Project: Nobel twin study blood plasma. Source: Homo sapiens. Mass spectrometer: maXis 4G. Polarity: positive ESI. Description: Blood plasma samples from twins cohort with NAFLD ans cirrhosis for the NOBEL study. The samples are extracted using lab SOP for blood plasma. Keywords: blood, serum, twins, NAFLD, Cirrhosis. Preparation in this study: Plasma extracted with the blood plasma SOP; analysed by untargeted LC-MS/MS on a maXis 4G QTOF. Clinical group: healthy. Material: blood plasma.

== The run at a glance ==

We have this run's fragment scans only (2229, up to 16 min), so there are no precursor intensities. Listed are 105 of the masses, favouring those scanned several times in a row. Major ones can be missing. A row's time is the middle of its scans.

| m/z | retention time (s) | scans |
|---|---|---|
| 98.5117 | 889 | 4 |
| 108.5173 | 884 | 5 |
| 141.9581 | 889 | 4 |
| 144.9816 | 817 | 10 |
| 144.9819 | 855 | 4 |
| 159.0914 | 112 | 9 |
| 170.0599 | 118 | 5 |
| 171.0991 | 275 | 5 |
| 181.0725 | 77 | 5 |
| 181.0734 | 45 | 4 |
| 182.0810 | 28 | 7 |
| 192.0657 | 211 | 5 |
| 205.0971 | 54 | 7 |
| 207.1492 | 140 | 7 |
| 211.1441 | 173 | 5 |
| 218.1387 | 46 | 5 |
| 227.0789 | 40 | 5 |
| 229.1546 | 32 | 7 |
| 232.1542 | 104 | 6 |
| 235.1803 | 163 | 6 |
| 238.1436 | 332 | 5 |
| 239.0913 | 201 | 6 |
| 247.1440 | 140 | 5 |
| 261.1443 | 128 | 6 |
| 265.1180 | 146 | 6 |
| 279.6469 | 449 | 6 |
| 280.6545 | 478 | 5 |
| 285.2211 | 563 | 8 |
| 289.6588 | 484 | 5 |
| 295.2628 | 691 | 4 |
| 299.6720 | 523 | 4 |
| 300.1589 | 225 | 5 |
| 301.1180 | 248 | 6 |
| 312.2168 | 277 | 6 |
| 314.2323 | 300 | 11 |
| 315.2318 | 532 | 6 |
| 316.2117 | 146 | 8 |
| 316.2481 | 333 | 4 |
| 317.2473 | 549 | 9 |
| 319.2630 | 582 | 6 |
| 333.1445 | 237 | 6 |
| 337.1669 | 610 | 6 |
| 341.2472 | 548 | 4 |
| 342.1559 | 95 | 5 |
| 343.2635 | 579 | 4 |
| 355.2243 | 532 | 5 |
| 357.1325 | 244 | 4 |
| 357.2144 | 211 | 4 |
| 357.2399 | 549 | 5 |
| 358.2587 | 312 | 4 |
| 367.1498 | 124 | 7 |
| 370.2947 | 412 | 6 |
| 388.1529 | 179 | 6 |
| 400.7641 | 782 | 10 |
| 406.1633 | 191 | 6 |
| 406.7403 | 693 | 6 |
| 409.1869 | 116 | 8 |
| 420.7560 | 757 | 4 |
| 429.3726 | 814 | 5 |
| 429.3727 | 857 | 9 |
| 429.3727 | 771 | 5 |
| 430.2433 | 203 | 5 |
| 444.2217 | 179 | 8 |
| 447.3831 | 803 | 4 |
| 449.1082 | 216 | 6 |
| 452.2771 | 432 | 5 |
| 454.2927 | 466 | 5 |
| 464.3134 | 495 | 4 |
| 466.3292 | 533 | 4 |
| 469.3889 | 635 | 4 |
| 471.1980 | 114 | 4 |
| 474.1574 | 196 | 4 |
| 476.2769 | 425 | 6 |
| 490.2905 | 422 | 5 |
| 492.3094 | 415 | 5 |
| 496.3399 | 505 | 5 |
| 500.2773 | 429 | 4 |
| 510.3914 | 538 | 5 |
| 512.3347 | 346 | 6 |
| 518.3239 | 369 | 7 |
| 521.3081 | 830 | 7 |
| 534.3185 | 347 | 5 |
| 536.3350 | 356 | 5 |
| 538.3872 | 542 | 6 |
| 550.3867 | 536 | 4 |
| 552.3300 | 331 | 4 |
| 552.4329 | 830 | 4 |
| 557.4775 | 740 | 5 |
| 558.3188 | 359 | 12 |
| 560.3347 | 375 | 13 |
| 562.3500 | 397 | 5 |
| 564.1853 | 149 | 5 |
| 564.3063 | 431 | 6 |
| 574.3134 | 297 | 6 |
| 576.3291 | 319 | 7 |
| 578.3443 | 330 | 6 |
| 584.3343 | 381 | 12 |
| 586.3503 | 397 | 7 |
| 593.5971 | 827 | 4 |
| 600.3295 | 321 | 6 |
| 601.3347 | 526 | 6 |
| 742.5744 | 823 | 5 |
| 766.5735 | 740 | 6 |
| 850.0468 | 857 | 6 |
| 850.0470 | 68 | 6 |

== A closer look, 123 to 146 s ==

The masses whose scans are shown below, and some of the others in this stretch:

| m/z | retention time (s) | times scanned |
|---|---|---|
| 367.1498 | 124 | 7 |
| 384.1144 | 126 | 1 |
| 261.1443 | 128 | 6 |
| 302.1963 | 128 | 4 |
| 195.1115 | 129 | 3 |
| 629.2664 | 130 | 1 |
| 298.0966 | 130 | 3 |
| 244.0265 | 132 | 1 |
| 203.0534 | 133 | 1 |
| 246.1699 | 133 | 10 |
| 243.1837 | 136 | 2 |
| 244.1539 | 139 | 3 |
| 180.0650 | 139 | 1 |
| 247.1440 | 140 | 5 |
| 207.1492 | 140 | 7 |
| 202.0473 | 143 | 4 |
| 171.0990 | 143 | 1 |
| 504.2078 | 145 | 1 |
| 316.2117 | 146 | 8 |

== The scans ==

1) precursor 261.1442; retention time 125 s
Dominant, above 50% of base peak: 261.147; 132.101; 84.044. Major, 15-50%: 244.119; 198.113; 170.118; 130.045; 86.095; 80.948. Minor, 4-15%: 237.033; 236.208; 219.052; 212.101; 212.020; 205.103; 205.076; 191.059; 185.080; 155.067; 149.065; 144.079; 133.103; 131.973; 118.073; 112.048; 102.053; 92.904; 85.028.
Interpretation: Precursor loses C5H7NO3 to 132.101. Ranked ion formulas (unconfirmed): C11H21N2O5+, score 0.62. If right, neutral C11H20N2O5, [M+H]+. Under C11H21N2O5+: fragments: 198.113 C10H16NO3+, 185.080 C9H13O4+, 170.118 C9H16NO2+, 132.101 C6H14NO2+, 85.028 C4H5O2+, 84.044 C4H6NO+. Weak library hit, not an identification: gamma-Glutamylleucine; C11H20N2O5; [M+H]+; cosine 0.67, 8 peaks.

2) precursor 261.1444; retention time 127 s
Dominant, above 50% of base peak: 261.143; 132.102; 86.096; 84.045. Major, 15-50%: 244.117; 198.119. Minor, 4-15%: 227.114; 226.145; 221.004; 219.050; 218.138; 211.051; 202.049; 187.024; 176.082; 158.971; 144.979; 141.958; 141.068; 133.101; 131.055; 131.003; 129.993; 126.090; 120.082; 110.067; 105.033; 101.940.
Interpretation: [M+H]+ of C11H20N2O5; a weak lead is gamma-Glutamylleucine, CC(C)CC(NC(=O)CCC(N)C(=O)O)C(=O)O or something close to it. (p = 0.58). Likely class: Carboxylic acids and derivatives.
Peak formulas, by exact mass:
84.045 C4H6NO+
86.096 C5H12N+
105.033 C7H5O+
132.102 C6H14NO2+
133.101 C10H13+
218.138 C10H20NO4+ (HNCO lost)
244.117 C11H18NO5+ (NH3 lost)
261.143 C11H21N2O5+ precursor
Candidates for C11H20N2O5 [M+H]+, with the chance of each:
gamma-Glutamylleucine, CC(C)CC(NC(=O)CCC(N)C(=O)O)C(=O)O: 0.45
gamma-Glu-Ile, CCC(C)C(NC(=O)CCC(N)C(=O)O)C(=O)O: 0.21
Glu-Leu, CC(C)CC(NC(=O)C(N)CCC(=O)O)C(=O)O: 0.04
something else: 0.30

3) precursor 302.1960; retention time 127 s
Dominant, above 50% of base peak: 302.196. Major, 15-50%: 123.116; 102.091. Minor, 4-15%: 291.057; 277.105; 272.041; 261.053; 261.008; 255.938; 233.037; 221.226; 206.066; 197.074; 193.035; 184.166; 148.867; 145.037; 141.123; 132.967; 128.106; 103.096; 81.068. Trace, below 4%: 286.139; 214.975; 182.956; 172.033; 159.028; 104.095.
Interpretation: Ion C15H28NO5+, likely [M+H]+ of C15H27NO5; structure open.

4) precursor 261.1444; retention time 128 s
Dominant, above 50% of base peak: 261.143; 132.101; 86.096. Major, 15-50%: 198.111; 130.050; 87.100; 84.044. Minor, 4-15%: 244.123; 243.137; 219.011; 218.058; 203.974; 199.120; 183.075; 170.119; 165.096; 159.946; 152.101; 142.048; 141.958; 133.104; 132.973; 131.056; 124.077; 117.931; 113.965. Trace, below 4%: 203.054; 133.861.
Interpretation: [M+H]+ of C11H20N2O5; a weak lead is gamma-Glutamylleucine, CC(C)CC(NC(=O)CCC(N)C(=O)O)C(=O)O or something close to it. (p = 0.54). Likely class: Carboxylic acids and derivatives. A better scan would help confirm this.
Peak formulas, by exact mass:
84.044 C4H6NO+
86.096 C5H12N+
130.050 C5H8NO3+
132.101 C6H14NO2+
198.111 C10H16NO3+ (CH5NO2 lost)
261.143 C11H21N2O5+ precursor
Candidates for C11H20N2O5 [M+H]+, with the chance of each:
gamma-Glutamylleucine, CC(C)CC(NC(=O)CCC(N)C(=O)O)C(=O)O: 0.40
gamma-Glu-Ile, CCC(C)C(NC(=O)CCC(N)C(=O)O)C(=O)O: 0.22
Glu-Leu, CC(C)CC(NC(=O)C(N)CCC(=O)O)C(=O)O: 0.04
something else: 0.34

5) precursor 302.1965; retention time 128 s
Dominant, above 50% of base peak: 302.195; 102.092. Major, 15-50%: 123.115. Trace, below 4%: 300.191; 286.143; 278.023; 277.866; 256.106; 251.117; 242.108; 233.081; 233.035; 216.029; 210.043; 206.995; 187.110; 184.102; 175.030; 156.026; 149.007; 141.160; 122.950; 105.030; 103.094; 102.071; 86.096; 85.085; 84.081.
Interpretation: Best ion formula, uncertain: C15H28NO5+. A better scan would help confirm this.

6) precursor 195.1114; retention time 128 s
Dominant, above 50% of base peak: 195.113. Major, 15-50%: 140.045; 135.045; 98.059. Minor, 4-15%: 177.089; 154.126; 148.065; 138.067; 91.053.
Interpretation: The ion at 98.059 would be the monomer if this is a proton-bound dimer. Fragments with one fitting formula: 98.059 C5H8NO+.

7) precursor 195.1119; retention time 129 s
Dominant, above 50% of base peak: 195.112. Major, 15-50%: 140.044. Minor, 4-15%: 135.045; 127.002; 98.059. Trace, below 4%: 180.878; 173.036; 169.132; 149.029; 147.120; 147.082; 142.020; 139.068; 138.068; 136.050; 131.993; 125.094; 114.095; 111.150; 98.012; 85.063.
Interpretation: Best ion formula, uncertain: C10H15N2O2+. A better scan would help confirm this.

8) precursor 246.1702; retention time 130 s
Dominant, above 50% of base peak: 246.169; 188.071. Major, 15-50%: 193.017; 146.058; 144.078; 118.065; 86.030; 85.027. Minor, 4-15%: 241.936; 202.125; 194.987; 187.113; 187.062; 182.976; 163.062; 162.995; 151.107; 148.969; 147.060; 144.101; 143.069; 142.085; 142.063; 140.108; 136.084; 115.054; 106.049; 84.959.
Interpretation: Ion formula C12H24NO4+; adduct and structure open. A better scan would help confirm this.

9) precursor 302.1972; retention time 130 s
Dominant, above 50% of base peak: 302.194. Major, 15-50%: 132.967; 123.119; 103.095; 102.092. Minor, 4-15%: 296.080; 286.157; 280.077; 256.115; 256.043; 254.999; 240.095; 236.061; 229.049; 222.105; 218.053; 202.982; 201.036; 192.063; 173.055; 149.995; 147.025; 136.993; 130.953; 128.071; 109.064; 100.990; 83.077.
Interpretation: Fragments with one fitting formula: 128.071 C6H10NO2+, 109.064 C7H9O+, 102.092 C5H12NO+.

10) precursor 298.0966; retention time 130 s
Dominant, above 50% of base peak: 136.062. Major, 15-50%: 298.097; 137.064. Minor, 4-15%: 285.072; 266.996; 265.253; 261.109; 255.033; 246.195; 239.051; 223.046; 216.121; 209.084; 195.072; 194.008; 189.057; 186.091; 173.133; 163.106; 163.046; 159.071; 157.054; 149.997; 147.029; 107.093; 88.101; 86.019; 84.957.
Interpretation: [M+H]+ of C11H15N5O3S; a weak lead is 5'-methylthioadenosine, CSCC1OC(n2cnc3c(N)ncnc32)C(O)C1O or something close to it. (p = 0.56).
Peak formulas, by exact mass:
136.062 C5H6N5+
157.054 C5H9N4S+
189.057 C8H13O3S+
209.084 C9H13N4S+ (C2H3NO3 lost)
298.097 C11H16N5O3S+ precursor
Candidates for C11H15N5O3S [M+H]+, with the chance of each:
5'-methylthioadenosine, CSCC1OC(n2cnc3c(N)ncnc32)C(O)C1O: 0.11
CC1(n2cnc3c(N)ncnc32)OC(CO)C(O)C1S: 0.04
something else: 0.85

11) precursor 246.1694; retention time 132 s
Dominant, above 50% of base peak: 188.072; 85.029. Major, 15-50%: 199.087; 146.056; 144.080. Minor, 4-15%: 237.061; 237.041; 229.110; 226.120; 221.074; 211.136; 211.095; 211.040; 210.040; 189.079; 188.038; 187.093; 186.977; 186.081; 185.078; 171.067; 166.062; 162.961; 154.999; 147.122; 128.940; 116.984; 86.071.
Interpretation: Fragments with one fitting formula: 86.071 C3H8N3+, 85.029 C4H5O2+.

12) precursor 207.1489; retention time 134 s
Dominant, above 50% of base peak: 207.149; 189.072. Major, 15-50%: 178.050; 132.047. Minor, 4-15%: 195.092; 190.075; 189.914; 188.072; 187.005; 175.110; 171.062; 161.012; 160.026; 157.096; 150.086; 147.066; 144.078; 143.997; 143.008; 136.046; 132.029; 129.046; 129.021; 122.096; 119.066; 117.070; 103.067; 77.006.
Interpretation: Fragments with one fitting formula: 122.096 C8H12N+, 117.070 C9H9+.

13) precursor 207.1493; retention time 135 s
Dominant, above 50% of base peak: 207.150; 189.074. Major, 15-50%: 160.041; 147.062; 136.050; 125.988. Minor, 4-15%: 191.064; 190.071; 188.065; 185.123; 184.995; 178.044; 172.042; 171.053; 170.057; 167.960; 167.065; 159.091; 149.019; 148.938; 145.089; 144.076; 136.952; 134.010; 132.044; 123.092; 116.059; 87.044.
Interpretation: Fragments with one fitting formula: 123.092 C7H11N2+.

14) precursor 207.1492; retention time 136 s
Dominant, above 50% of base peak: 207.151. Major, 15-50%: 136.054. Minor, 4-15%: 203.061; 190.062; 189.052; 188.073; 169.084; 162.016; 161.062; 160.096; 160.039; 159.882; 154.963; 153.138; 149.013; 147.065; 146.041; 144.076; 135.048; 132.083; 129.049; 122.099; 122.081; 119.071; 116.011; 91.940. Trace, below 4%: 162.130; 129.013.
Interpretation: Fragments with one fitting formula: 153.138 C9H17N2+.

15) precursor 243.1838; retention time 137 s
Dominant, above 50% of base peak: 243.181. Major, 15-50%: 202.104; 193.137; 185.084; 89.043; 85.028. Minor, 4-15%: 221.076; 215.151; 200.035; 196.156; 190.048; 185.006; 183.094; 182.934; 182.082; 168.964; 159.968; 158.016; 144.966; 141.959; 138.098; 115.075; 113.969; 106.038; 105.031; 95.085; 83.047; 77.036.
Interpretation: Fragments with one fitting formula: 95.085 C7H11+.

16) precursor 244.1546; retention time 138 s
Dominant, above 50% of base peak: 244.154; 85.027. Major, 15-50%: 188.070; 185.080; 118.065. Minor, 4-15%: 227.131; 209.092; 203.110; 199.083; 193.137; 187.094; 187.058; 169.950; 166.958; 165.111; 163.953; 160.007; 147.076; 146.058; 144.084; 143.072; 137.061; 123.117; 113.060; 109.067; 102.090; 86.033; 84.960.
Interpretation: Ion formula C12H22NO4+; adduct and structure open. (p = 0.92). Likely class: Fatty Acyls. A better scan would help confirm this.
Peak formulas, by exact mass:
85.027 C4H5O2+
118.065 C8H8N+
123.117 C9H15+
165.111 C7H17O4+ (C5H5N lost)
185.080 C9H13O4+ (C3H9N lost)
244.154 C12H22NO4+ precursor

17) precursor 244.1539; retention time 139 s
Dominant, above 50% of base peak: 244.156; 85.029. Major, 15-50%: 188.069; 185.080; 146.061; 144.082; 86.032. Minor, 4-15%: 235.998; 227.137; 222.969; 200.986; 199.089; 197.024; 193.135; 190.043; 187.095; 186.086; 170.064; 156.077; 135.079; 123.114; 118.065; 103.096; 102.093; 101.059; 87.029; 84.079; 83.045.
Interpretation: Precursor loses C3H9N to 185.080. Fragments with one fitting formula: 85.029 C4H5O2+.

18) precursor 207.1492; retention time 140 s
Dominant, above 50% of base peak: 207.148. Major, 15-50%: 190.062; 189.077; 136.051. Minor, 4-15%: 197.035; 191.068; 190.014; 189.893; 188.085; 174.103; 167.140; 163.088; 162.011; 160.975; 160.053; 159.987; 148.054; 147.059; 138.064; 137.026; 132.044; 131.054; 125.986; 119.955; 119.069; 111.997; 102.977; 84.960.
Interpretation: Unknown.

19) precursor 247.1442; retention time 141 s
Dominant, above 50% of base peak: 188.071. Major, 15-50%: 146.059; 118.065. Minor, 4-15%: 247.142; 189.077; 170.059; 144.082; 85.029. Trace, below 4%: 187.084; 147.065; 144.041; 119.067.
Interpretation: Ion formula C14H19N2O2+; adduct and structure open. A better scan would help confirm this. (p = 0.97).
Peak formulas, by exact mass:
85.029 C4H5O2+
118.065 C8H8N+
146.059 C9H8NO+
188.071 C11H10NO2+ (C3H9N lost)
247.142 C14H19N2O2+ precursor

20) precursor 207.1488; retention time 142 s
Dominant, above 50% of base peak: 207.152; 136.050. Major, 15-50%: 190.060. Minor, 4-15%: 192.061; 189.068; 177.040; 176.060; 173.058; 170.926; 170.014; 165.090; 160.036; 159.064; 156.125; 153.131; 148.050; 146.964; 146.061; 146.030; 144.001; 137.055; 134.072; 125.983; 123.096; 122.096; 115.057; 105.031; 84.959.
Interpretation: Fragments with one fitting formula: 122.096 C8H12N+.

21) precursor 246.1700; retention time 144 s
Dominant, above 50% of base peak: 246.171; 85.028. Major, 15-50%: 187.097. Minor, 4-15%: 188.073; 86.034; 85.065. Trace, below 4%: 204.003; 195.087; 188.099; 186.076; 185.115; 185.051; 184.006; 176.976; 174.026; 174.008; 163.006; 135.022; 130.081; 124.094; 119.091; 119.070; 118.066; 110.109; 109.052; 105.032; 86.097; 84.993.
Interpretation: Precursor loses C3H9N to 187.097. Fragments with one fitting formula: 119.070 C5H11O3+, 85.065 C5H9O+, 85.028 C4H5O2+.

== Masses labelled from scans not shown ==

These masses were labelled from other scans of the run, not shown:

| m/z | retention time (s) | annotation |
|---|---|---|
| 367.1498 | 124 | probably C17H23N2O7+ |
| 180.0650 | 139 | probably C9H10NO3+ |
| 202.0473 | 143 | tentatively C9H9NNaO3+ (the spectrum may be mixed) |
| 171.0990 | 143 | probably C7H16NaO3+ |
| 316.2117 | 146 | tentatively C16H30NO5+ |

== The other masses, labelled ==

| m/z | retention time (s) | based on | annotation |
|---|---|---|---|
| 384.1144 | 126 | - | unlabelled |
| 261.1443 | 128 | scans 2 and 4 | tentatively gamma-Glutamylleucine or an isomer, C11H20N2O5 [M+H]+ |
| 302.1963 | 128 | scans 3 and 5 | probably C15H27NO5 [M+H]+ |
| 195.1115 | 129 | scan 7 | tentatively C10H15N2O2+ |
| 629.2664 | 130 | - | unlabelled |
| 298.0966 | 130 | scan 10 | tentatively 5'-methylthioadenosine or an isomer, C11H15N5O3S [M+H]+ |
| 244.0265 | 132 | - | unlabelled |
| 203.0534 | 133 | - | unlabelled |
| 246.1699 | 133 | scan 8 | probably C12H24NO4+ |
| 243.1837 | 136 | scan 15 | unlabelled |
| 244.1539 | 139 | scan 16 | probably C12H22NO4+ |
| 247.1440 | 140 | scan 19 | probably C14H19N2O2+ |
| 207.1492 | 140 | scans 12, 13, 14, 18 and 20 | unlabelled |
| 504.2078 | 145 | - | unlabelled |